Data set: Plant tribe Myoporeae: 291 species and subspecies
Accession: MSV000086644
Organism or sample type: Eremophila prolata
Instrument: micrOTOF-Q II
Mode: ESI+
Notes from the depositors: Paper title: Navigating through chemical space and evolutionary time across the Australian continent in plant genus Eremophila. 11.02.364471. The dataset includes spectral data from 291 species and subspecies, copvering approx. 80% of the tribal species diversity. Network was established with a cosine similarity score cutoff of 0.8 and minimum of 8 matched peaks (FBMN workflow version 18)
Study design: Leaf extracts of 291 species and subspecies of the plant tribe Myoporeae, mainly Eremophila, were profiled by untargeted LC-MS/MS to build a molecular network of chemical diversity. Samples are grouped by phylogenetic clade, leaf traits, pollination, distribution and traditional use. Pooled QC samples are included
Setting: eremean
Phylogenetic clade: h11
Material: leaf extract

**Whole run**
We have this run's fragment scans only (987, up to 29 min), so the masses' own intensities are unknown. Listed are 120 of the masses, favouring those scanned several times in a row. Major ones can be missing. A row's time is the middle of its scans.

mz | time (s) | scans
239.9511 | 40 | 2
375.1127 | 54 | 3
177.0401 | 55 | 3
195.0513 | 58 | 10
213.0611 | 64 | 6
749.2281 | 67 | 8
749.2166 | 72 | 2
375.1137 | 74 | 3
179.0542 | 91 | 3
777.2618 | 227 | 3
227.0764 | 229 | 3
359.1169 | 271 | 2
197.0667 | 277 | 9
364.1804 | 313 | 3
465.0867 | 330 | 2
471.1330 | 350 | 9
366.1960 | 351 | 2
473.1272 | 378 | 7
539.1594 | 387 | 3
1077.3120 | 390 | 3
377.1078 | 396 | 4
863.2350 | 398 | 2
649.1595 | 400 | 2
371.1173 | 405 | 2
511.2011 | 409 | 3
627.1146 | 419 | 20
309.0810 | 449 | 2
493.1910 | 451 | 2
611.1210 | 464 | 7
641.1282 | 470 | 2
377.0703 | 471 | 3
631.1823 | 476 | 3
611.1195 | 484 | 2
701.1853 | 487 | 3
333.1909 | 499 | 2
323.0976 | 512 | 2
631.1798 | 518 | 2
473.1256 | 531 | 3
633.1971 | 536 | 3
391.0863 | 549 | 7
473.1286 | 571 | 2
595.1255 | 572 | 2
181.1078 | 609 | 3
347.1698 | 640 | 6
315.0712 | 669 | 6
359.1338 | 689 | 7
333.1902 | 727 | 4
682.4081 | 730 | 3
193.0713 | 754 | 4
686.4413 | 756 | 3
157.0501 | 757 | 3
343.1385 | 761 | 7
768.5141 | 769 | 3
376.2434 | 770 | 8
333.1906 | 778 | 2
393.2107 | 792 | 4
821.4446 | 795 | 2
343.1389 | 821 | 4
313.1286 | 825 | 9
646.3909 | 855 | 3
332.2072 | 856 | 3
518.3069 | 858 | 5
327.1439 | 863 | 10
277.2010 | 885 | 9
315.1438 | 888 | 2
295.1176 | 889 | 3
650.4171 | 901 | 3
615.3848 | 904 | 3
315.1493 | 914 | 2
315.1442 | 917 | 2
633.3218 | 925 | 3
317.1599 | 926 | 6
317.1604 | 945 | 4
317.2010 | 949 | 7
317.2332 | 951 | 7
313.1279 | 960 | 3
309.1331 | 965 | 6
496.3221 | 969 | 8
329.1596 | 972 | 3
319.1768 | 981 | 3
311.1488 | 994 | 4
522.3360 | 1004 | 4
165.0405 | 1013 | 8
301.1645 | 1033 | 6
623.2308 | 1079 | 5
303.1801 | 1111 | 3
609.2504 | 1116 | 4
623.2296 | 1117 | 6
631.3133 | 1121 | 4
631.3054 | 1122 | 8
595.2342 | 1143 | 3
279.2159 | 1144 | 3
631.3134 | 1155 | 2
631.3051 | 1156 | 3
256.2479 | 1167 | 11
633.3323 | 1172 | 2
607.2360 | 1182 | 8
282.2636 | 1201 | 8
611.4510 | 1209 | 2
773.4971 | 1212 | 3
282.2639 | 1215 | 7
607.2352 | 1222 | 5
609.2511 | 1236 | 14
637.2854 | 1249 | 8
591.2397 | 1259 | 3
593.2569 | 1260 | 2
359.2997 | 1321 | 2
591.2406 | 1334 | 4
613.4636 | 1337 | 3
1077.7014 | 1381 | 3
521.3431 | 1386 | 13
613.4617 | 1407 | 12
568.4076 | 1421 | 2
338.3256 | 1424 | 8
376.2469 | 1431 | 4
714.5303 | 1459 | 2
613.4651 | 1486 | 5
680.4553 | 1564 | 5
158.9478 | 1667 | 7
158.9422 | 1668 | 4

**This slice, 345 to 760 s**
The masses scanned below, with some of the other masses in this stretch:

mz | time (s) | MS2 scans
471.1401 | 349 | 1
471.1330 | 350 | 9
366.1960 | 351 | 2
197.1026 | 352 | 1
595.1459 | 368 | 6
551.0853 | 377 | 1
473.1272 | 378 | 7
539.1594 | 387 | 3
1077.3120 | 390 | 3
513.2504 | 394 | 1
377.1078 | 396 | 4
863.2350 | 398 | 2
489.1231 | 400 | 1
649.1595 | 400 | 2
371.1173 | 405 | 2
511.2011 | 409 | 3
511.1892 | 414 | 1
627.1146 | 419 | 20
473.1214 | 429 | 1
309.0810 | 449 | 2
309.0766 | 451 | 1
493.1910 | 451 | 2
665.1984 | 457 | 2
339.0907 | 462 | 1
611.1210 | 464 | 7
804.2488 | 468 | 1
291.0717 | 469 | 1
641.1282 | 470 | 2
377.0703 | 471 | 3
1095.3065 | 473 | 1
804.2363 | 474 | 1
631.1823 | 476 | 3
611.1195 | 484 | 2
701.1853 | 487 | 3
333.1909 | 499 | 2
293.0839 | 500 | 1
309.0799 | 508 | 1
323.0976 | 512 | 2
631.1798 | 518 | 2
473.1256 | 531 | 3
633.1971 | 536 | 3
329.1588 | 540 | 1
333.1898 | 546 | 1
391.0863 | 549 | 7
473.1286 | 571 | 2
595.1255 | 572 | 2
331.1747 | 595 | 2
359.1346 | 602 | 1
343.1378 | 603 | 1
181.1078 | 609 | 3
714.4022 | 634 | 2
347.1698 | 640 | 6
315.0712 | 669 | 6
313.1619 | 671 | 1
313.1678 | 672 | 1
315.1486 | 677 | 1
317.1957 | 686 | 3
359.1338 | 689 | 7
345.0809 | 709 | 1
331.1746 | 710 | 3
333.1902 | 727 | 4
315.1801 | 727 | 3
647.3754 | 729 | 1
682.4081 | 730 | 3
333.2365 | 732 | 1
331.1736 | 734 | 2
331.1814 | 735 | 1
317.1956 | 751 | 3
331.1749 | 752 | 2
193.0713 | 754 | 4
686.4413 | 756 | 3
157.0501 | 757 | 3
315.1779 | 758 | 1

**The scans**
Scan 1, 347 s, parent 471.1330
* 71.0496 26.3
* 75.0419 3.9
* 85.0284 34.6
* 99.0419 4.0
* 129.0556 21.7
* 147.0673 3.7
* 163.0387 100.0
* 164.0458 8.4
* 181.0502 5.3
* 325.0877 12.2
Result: Likely metal adduct ion.

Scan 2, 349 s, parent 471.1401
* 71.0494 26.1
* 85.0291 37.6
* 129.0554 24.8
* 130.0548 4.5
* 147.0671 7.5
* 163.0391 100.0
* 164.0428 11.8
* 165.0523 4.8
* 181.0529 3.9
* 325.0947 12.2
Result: Likely metal adduct ion.

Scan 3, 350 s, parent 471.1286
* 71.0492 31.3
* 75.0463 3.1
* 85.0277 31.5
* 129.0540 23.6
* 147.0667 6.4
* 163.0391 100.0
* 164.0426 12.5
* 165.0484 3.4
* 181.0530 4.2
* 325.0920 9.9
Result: Likely metal adduct ion.

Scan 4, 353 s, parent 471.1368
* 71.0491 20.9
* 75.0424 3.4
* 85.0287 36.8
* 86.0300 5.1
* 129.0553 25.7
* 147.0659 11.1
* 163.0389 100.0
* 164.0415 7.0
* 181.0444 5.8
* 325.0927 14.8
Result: Likely metal adduct ion.

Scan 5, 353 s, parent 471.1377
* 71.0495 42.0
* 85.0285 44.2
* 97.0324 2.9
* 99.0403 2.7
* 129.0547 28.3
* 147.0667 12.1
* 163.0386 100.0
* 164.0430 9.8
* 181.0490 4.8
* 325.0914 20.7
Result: Likely metal adduct ion.

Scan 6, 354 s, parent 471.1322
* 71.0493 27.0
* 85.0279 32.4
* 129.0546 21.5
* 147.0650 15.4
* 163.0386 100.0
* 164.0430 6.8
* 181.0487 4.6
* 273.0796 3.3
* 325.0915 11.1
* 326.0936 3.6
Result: Likely metal adduct ion.

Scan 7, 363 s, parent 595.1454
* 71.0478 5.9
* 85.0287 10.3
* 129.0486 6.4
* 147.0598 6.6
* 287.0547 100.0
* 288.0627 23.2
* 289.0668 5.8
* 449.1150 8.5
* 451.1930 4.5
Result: Ion C30H27O13+, likely [M+H]+ of C30H26O13; structure open. Class: Flavonoids.
Possible structures for C30H26O13 [M+H]+ (probability):
Tiliroside, O=C(C=Cc1ccc(O)cc1)OCC1OC(Oc2c(-c3ccc(O)cc3)oc3cc(O)cc(O)c3c2=O)C(O)C(O)C1O: 10%
buddlenoid A, O=C(C=Cc1ccc(O)cc1)OCC1OC(Oc2cc(O)c3c(=O)c(O)c(-c4ccc(O)cc4)oc3c2)C(O)C(O)C1O: 5%
O=C(C=Cc1ccc(O)cc1)OCC1OC(Oc2cc3c(O)cc(=O)cc-3oc2-c2ccc(O)c(O)c2)C(O)C(O)C1O: 4%
7-O-(4-Hydroxycinnamoyl) astragalin, O=C(C=Cc1ccc(O)cc1)Oc1cc(O)c2c(=O)c(OC3OC(CO)C(O)C(O)C3O)c(-c3ccc(O)cc3)oc2c1: 3%
something else: 78%
Peak formulas, by exact mass:
m/z 287.0547 C15H11O6+
m/z 85.0287 C4H5O2+
m/z 71.0478 C4H7O+

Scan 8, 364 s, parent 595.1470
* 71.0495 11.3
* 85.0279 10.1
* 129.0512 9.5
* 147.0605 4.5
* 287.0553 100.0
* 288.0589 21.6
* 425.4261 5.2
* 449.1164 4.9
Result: Tentatively Tiliroside, O=C(C=Cc1ccc(O)cc1)OCC1OC(Oc2c(-c3ccc(O)cc3)oc3cc(O)cc(O)c3c2=O)C(O)C(O)C1O or a related isomer (C30H26O13, [M+H]+). Class: Flavonoids.
Possible structures for C30H26O13 [M+H]+ (probability):
Tiliroside, O=C(C=Cc1ccc(O)cc1)OCC1OC(Oc2c(-c3ccc(O)cc3)oc3cc(O)cc(O)c3c2=O)C(O)C(O)C1O: 38%
something else: 62%
Peak formulas, by exact mass:
m/z 287.0553 C15H11O6+
m/z 85.0279 C4H5O2+
m/z 71.0495 C4H7O+

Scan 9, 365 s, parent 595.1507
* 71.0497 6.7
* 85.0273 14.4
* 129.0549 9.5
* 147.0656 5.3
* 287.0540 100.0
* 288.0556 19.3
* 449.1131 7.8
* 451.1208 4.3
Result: Ion C30H27O13+, likely [M+H]+ of C30H26O13; structure open. Class: Flavonoids.
Possible structures for C30H26O13 [M+H]+ (probability):
Tiliroside, O=C(C=Cc1ccc(O)cc1)OCC1OC(Oc2c(-c3ccc(O)cc3)oc3cc(O)cc(O)c3c2=O)C(O)C(O)C1O: 10%
buddlenoid A, O=C(C=Cc1ccc(O)cc1)OCC1OC(Oc2cc(O)c3c(=O)c(O)c(-c4ccc(O)cc4)oc3c2)C(O)C(O)C1O: 5%
O=C(C=Cc1ccc(O)cc1)OCC1OC(Oc2cc3c(O)cc(=O)cc-3oc2-c2ccc(O)c(O)c2)C(O)C(O)C1O: 4%
7-O-(4-Hydroxycinnamoyl) astragalin, O=C(C=Cc1ccc(O)cc1)Oc1cc(O)c2c(=O)c(OC3OC(CO)C(O)C(O)C3O)c(-c3ccc(O)cc3)oc2c1: 3%
something else: 78%
Peak formulas, by exact mass:
m/z 287.0540 C15H11O6+
m/z 147.0656 C6H11O4+
m/z 129.0549 C6H9O3+
m/z 85.0273 C4H5O2+
m/z 71.0497 C4H7O+

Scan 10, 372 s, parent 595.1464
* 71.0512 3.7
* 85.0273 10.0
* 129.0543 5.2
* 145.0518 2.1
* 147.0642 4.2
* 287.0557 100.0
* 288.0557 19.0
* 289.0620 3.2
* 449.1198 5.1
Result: Tentatively Tiliroside, O=C(C=Cc1ccc(O)cc1)OCC1OC(Oc2c(-c3ccc(O)cc3)oc3cc(O)cc(O)c3c2=O)C(O)C(O)C1O or a related isomer (C30H26O13, [M+H]+). Class: Flavonoids.
Possible structures for C30H26O13 [M+H]+ (probability):
Tiliroside, O=C(C=Cc1ccc(O)cc1)OCC1OC(Oc2c(-c3ccc(O)cc3)oc3cc(O)cc(O)c3c2=O)C(O)C(O)C1O: 38%
something else: 62%
Peak formulas, by exact mass:
m/z 449.1198 C25H21O8+
m/z 287.0557 C15H11O6+
m/z 147.0642 C6H11O4+
m/z 129.0543 C6H9O3+
m/z 85.0273 C4H5O2+

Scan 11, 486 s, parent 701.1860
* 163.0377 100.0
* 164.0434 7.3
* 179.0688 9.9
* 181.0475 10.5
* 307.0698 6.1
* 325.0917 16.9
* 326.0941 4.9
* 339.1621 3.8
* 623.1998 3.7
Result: Best ion formula, uncertain: C34H35O16+. What was isolated is the M+2 isotope of that ion.

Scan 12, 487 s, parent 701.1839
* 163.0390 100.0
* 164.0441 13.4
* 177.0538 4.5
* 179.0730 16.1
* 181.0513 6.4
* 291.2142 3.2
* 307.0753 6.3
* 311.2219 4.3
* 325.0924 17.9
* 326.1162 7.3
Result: Best ion formula, uncertain: C30H37O19+.
Peak formulas, by exact mass:
m/z 325.0924 C15H17O8+
m/z 311.2219 C18H31O4+
m/z 181.0513 C9H9O4+
m/z 177.0538 C10H9O3+
m/z 163.0390 C9H7O3+

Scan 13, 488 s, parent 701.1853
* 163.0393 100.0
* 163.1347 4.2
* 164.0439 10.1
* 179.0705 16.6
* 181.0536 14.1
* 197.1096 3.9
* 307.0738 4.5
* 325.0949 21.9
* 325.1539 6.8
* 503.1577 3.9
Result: Best ion formula, uncertain: C30H37O19+.
Peak formulas, by exact mass:
m/z 325.0949 C15H17O8+
m/z 179.0705 C10H11O3+
m/z 163.1347 C8H19O3+
m/z 163.0393 C9H7O3+

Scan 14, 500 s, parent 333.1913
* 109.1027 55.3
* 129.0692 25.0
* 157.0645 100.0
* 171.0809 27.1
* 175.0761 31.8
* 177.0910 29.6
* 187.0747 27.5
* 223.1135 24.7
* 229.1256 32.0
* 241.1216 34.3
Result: Likely calcium adduct ion: CaC15H33O5+.

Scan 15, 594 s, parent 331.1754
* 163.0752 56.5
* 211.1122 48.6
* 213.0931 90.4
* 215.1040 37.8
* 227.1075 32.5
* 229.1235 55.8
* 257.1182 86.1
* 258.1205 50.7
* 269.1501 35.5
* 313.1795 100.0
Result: Best ion formula, uncertain: C16H27O7+. The call may need more than this one scan.

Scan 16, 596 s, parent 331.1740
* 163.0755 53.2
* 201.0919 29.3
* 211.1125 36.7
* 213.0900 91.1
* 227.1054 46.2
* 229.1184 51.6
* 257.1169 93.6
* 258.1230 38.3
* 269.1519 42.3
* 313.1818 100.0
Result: Best ion formula, uncertain: C16H27O7+. The call may need more than this one scan.

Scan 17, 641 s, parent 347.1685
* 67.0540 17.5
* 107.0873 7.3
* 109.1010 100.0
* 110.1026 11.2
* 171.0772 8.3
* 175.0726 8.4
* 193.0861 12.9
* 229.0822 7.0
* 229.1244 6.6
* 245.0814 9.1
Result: Best ion formula, uncertain: C17H23N4O4+. The call may need more than this one scan.
Possible structures for C17H22N4O4 [M+H]+ (probability):
Chromophore (lys-tyr-gly), NCCCCC(N)C1=NC(=Cc2ccc(O)cc2)C(=O)N1CC(=O)O: 22%
something else: 78%
Peak formulas, by exact mass:
m/z 229.1244 C15H17O2+
m/z 193.0861 C11H13O3+
m/z 175.0726 C6H11N2O4+
m/z 171.0772 C7H11N2O3+
m/z 109.1010 C8H13+
m/z 107.0873 C8H11+
m/z 67.0540 C5H7+

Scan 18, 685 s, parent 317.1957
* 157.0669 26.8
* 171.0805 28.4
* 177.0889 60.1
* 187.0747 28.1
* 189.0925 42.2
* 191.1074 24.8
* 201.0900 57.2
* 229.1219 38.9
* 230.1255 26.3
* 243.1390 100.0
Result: Likely calcium adduct ion: CaC14H33N2OS+.

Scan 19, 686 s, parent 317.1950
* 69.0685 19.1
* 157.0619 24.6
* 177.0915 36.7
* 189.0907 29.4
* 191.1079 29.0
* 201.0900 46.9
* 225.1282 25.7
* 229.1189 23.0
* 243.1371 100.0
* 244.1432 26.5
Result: Likely calcium adduct ion: CaC14H33N2OS+.

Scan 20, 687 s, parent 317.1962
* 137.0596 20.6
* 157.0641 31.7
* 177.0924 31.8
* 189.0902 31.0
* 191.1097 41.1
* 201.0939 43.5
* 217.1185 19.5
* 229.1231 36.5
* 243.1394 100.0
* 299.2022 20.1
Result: Likely calcium adduct ion: CaC11H32N3O3Na+.

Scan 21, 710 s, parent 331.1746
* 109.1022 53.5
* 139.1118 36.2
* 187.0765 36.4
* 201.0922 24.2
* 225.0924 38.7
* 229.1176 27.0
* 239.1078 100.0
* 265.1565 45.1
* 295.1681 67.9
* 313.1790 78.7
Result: Best ion formula, uncertain: C16H27O7+. The call may need more than this one scan. Some main peaks are unassigned, so the spectrum may be mixed.

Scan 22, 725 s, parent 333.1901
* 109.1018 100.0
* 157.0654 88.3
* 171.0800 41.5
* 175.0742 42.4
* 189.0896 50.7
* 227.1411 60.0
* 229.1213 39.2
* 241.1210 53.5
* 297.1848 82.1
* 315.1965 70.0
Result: Likely calcium adduct ion: CaC15H33O5+.

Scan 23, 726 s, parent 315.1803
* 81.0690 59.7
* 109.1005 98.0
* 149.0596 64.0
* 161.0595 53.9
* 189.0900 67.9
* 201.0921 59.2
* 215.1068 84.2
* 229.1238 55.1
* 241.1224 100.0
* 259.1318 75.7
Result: Likely calcium adduct ion: CaC15H31O4+.

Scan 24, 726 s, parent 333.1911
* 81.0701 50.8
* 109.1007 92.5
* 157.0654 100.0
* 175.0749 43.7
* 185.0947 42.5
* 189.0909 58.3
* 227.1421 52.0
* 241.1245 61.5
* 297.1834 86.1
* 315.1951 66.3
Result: Likely calcium adduct ion: CaC15H33O5+.

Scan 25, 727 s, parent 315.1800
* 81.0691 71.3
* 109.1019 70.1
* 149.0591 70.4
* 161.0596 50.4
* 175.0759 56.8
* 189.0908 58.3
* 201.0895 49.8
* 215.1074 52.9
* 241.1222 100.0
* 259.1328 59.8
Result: Likely calcium adduct ion: CaC15H31O4+.

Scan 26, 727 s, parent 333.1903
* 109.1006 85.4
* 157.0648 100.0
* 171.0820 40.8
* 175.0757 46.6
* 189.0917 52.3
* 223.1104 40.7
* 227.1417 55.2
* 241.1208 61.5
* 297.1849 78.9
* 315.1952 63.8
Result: Likely calcium adduct ion: CaC15H33O5+.

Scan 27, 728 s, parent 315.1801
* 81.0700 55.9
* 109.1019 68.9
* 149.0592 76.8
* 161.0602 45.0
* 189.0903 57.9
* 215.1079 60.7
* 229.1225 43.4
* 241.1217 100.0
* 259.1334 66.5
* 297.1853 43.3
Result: Likely calcium adduct ion: CaC15H31O4+.

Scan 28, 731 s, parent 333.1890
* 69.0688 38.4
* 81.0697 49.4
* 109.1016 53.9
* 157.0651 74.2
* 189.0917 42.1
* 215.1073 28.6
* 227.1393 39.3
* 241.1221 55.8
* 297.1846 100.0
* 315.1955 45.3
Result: Likely calcium adduct ion: CaC15H33O5+.

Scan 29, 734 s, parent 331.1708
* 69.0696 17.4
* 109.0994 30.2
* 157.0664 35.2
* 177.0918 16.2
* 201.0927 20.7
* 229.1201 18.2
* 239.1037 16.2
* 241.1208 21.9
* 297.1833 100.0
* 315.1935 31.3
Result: Best ion formula, uncertain: C16H27O7+. This scan alone may not settle the call. Some main peaks are unassigned, so the spectrum may be mixed.

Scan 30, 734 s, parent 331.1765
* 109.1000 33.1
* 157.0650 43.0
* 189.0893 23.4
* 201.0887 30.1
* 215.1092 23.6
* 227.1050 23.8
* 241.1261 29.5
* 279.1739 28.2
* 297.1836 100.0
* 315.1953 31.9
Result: Best ion formula, uncertain: C16H27O7+. This scan alone may not settle the call. Some main peaks are unassigned, so the spectrum may be mixed.

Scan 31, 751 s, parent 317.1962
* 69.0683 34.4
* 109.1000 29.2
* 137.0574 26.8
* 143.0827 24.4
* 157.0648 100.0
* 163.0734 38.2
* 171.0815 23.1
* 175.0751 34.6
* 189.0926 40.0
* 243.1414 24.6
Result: Likely calcium adduct ion: CaC11H32N3O3Na+.

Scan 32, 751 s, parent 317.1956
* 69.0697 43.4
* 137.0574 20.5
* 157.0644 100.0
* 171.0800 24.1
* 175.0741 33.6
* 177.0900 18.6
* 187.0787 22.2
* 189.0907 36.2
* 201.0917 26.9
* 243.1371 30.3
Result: Likely calcium adduct ion: CaC11H32N3O3Na+.

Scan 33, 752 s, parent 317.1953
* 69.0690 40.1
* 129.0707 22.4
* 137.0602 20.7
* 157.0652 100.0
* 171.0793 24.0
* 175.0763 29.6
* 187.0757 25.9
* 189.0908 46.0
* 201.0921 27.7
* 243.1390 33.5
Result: Likely calcium adduct ion: CaC11H32N3O3Na+.

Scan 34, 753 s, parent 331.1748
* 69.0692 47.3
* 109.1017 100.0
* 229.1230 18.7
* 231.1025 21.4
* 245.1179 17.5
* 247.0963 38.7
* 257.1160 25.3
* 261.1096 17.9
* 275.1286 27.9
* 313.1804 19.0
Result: Best ion formula, uncertain: C16H27O7+. The call may need more than this one scan.
Peak formulas, by exact mass:
m/z 261.1096 C15H17O4+
m/z 247.0963 C14H15O4+
m/z 245.1179 C15H17O3+
m/z 231.1025 C14H15O3+
m/z 229.1230 C15H17O2+
m/z 109.1017 C8H13+
m/z 69.0692 C5H9+

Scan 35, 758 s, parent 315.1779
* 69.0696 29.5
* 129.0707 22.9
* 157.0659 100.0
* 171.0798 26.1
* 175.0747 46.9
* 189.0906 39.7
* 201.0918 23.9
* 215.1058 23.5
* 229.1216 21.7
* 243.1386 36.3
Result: Likely calcium adduct ion: CaC13H32O4Na+.

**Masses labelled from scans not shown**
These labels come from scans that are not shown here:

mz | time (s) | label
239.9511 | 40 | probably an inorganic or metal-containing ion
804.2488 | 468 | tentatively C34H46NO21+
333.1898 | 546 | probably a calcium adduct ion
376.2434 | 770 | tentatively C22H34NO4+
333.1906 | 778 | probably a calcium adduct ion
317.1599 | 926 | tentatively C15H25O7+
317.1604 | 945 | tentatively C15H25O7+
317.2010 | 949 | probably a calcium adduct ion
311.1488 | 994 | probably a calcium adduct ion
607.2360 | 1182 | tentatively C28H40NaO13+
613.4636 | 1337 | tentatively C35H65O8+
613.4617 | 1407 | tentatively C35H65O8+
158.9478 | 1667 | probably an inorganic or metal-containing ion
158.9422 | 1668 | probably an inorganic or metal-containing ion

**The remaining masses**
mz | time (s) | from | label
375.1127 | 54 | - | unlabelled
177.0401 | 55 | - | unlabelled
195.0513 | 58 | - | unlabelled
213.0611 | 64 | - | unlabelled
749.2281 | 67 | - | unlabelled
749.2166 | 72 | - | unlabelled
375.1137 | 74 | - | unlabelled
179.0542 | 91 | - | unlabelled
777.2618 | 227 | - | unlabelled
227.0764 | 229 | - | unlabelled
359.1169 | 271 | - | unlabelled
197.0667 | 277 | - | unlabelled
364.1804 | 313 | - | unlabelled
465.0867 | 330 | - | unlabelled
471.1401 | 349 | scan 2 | probably a metal adduct ion
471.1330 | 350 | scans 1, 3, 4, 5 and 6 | probably a metal adduct ion
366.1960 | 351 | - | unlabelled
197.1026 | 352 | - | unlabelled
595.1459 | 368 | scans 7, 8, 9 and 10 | tentatively Tiliroside or an isomer, C30H26O13 [M+H]+
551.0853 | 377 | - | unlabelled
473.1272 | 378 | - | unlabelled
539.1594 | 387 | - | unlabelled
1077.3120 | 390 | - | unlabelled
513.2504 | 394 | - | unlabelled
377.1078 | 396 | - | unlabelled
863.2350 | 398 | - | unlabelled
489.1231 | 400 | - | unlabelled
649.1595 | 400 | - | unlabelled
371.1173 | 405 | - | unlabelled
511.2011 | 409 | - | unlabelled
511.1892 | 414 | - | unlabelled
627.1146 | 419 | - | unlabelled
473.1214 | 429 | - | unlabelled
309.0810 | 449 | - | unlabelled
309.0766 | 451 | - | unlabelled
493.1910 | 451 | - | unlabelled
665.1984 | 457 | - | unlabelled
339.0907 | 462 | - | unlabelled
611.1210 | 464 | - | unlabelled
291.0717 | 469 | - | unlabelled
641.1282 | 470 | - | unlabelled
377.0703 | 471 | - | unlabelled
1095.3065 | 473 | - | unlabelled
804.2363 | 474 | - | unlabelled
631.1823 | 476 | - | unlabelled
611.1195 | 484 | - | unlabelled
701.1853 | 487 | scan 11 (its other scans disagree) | perhaps an isotope peak of C34H35O16+
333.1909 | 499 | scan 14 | probably a calcium adduct ion
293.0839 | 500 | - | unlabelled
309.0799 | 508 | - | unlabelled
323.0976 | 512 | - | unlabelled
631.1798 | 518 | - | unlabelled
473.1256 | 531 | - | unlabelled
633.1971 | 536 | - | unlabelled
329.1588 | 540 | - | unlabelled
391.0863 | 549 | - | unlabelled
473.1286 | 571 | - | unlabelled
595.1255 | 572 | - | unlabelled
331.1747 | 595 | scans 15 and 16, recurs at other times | tentatively C16H27O7+ (perhaps background, or a peak's tail)
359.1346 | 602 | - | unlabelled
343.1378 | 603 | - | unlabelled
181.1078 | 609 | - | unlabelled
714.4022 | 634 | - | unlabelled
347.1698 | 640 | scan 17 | tentatively C17H23N4O4+
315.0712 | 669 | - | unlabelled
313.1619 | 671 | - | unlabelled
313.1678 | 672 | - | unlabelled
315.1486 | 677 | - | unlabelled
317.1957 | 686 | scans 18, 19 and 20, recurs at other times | probably a calcium adduct ion (perhaps background, or a peak's tail)
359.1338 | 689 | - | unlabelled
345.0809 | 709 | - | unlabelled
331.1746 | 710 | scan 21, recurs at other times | tentatively C16H27O7+ (the spectrum may be mixed) (perhaps background, or a peak's tail)
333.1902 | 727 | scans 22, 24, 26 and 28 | probably a calcium adduct ion
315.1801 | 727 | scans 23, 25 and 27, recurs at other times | probably a calcium adduct ion (perhaps background, or a peak's tail)
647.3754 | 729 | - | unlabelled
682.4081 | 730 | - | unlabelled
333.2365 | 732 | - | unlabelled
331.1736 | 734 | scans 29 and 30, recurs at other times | tentatively C16H27O7+ (the spectrum may be mixed) (perhaps background, or a peak's tail)
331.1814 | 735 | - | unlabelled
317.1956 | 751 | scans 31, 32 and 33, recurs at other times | probably a calcium adduct ion (perhaps background, or a peak's tail)
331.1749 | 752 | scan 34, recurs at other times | tentatively C16H27O7+ (perhaps background, or a peak's tail)
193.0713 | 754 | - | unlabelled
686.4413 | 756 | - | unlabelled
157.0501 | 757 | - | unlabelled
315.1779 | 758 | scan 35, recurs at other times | probably a calcium adduct ion (perhaps background, or a peak's tail)
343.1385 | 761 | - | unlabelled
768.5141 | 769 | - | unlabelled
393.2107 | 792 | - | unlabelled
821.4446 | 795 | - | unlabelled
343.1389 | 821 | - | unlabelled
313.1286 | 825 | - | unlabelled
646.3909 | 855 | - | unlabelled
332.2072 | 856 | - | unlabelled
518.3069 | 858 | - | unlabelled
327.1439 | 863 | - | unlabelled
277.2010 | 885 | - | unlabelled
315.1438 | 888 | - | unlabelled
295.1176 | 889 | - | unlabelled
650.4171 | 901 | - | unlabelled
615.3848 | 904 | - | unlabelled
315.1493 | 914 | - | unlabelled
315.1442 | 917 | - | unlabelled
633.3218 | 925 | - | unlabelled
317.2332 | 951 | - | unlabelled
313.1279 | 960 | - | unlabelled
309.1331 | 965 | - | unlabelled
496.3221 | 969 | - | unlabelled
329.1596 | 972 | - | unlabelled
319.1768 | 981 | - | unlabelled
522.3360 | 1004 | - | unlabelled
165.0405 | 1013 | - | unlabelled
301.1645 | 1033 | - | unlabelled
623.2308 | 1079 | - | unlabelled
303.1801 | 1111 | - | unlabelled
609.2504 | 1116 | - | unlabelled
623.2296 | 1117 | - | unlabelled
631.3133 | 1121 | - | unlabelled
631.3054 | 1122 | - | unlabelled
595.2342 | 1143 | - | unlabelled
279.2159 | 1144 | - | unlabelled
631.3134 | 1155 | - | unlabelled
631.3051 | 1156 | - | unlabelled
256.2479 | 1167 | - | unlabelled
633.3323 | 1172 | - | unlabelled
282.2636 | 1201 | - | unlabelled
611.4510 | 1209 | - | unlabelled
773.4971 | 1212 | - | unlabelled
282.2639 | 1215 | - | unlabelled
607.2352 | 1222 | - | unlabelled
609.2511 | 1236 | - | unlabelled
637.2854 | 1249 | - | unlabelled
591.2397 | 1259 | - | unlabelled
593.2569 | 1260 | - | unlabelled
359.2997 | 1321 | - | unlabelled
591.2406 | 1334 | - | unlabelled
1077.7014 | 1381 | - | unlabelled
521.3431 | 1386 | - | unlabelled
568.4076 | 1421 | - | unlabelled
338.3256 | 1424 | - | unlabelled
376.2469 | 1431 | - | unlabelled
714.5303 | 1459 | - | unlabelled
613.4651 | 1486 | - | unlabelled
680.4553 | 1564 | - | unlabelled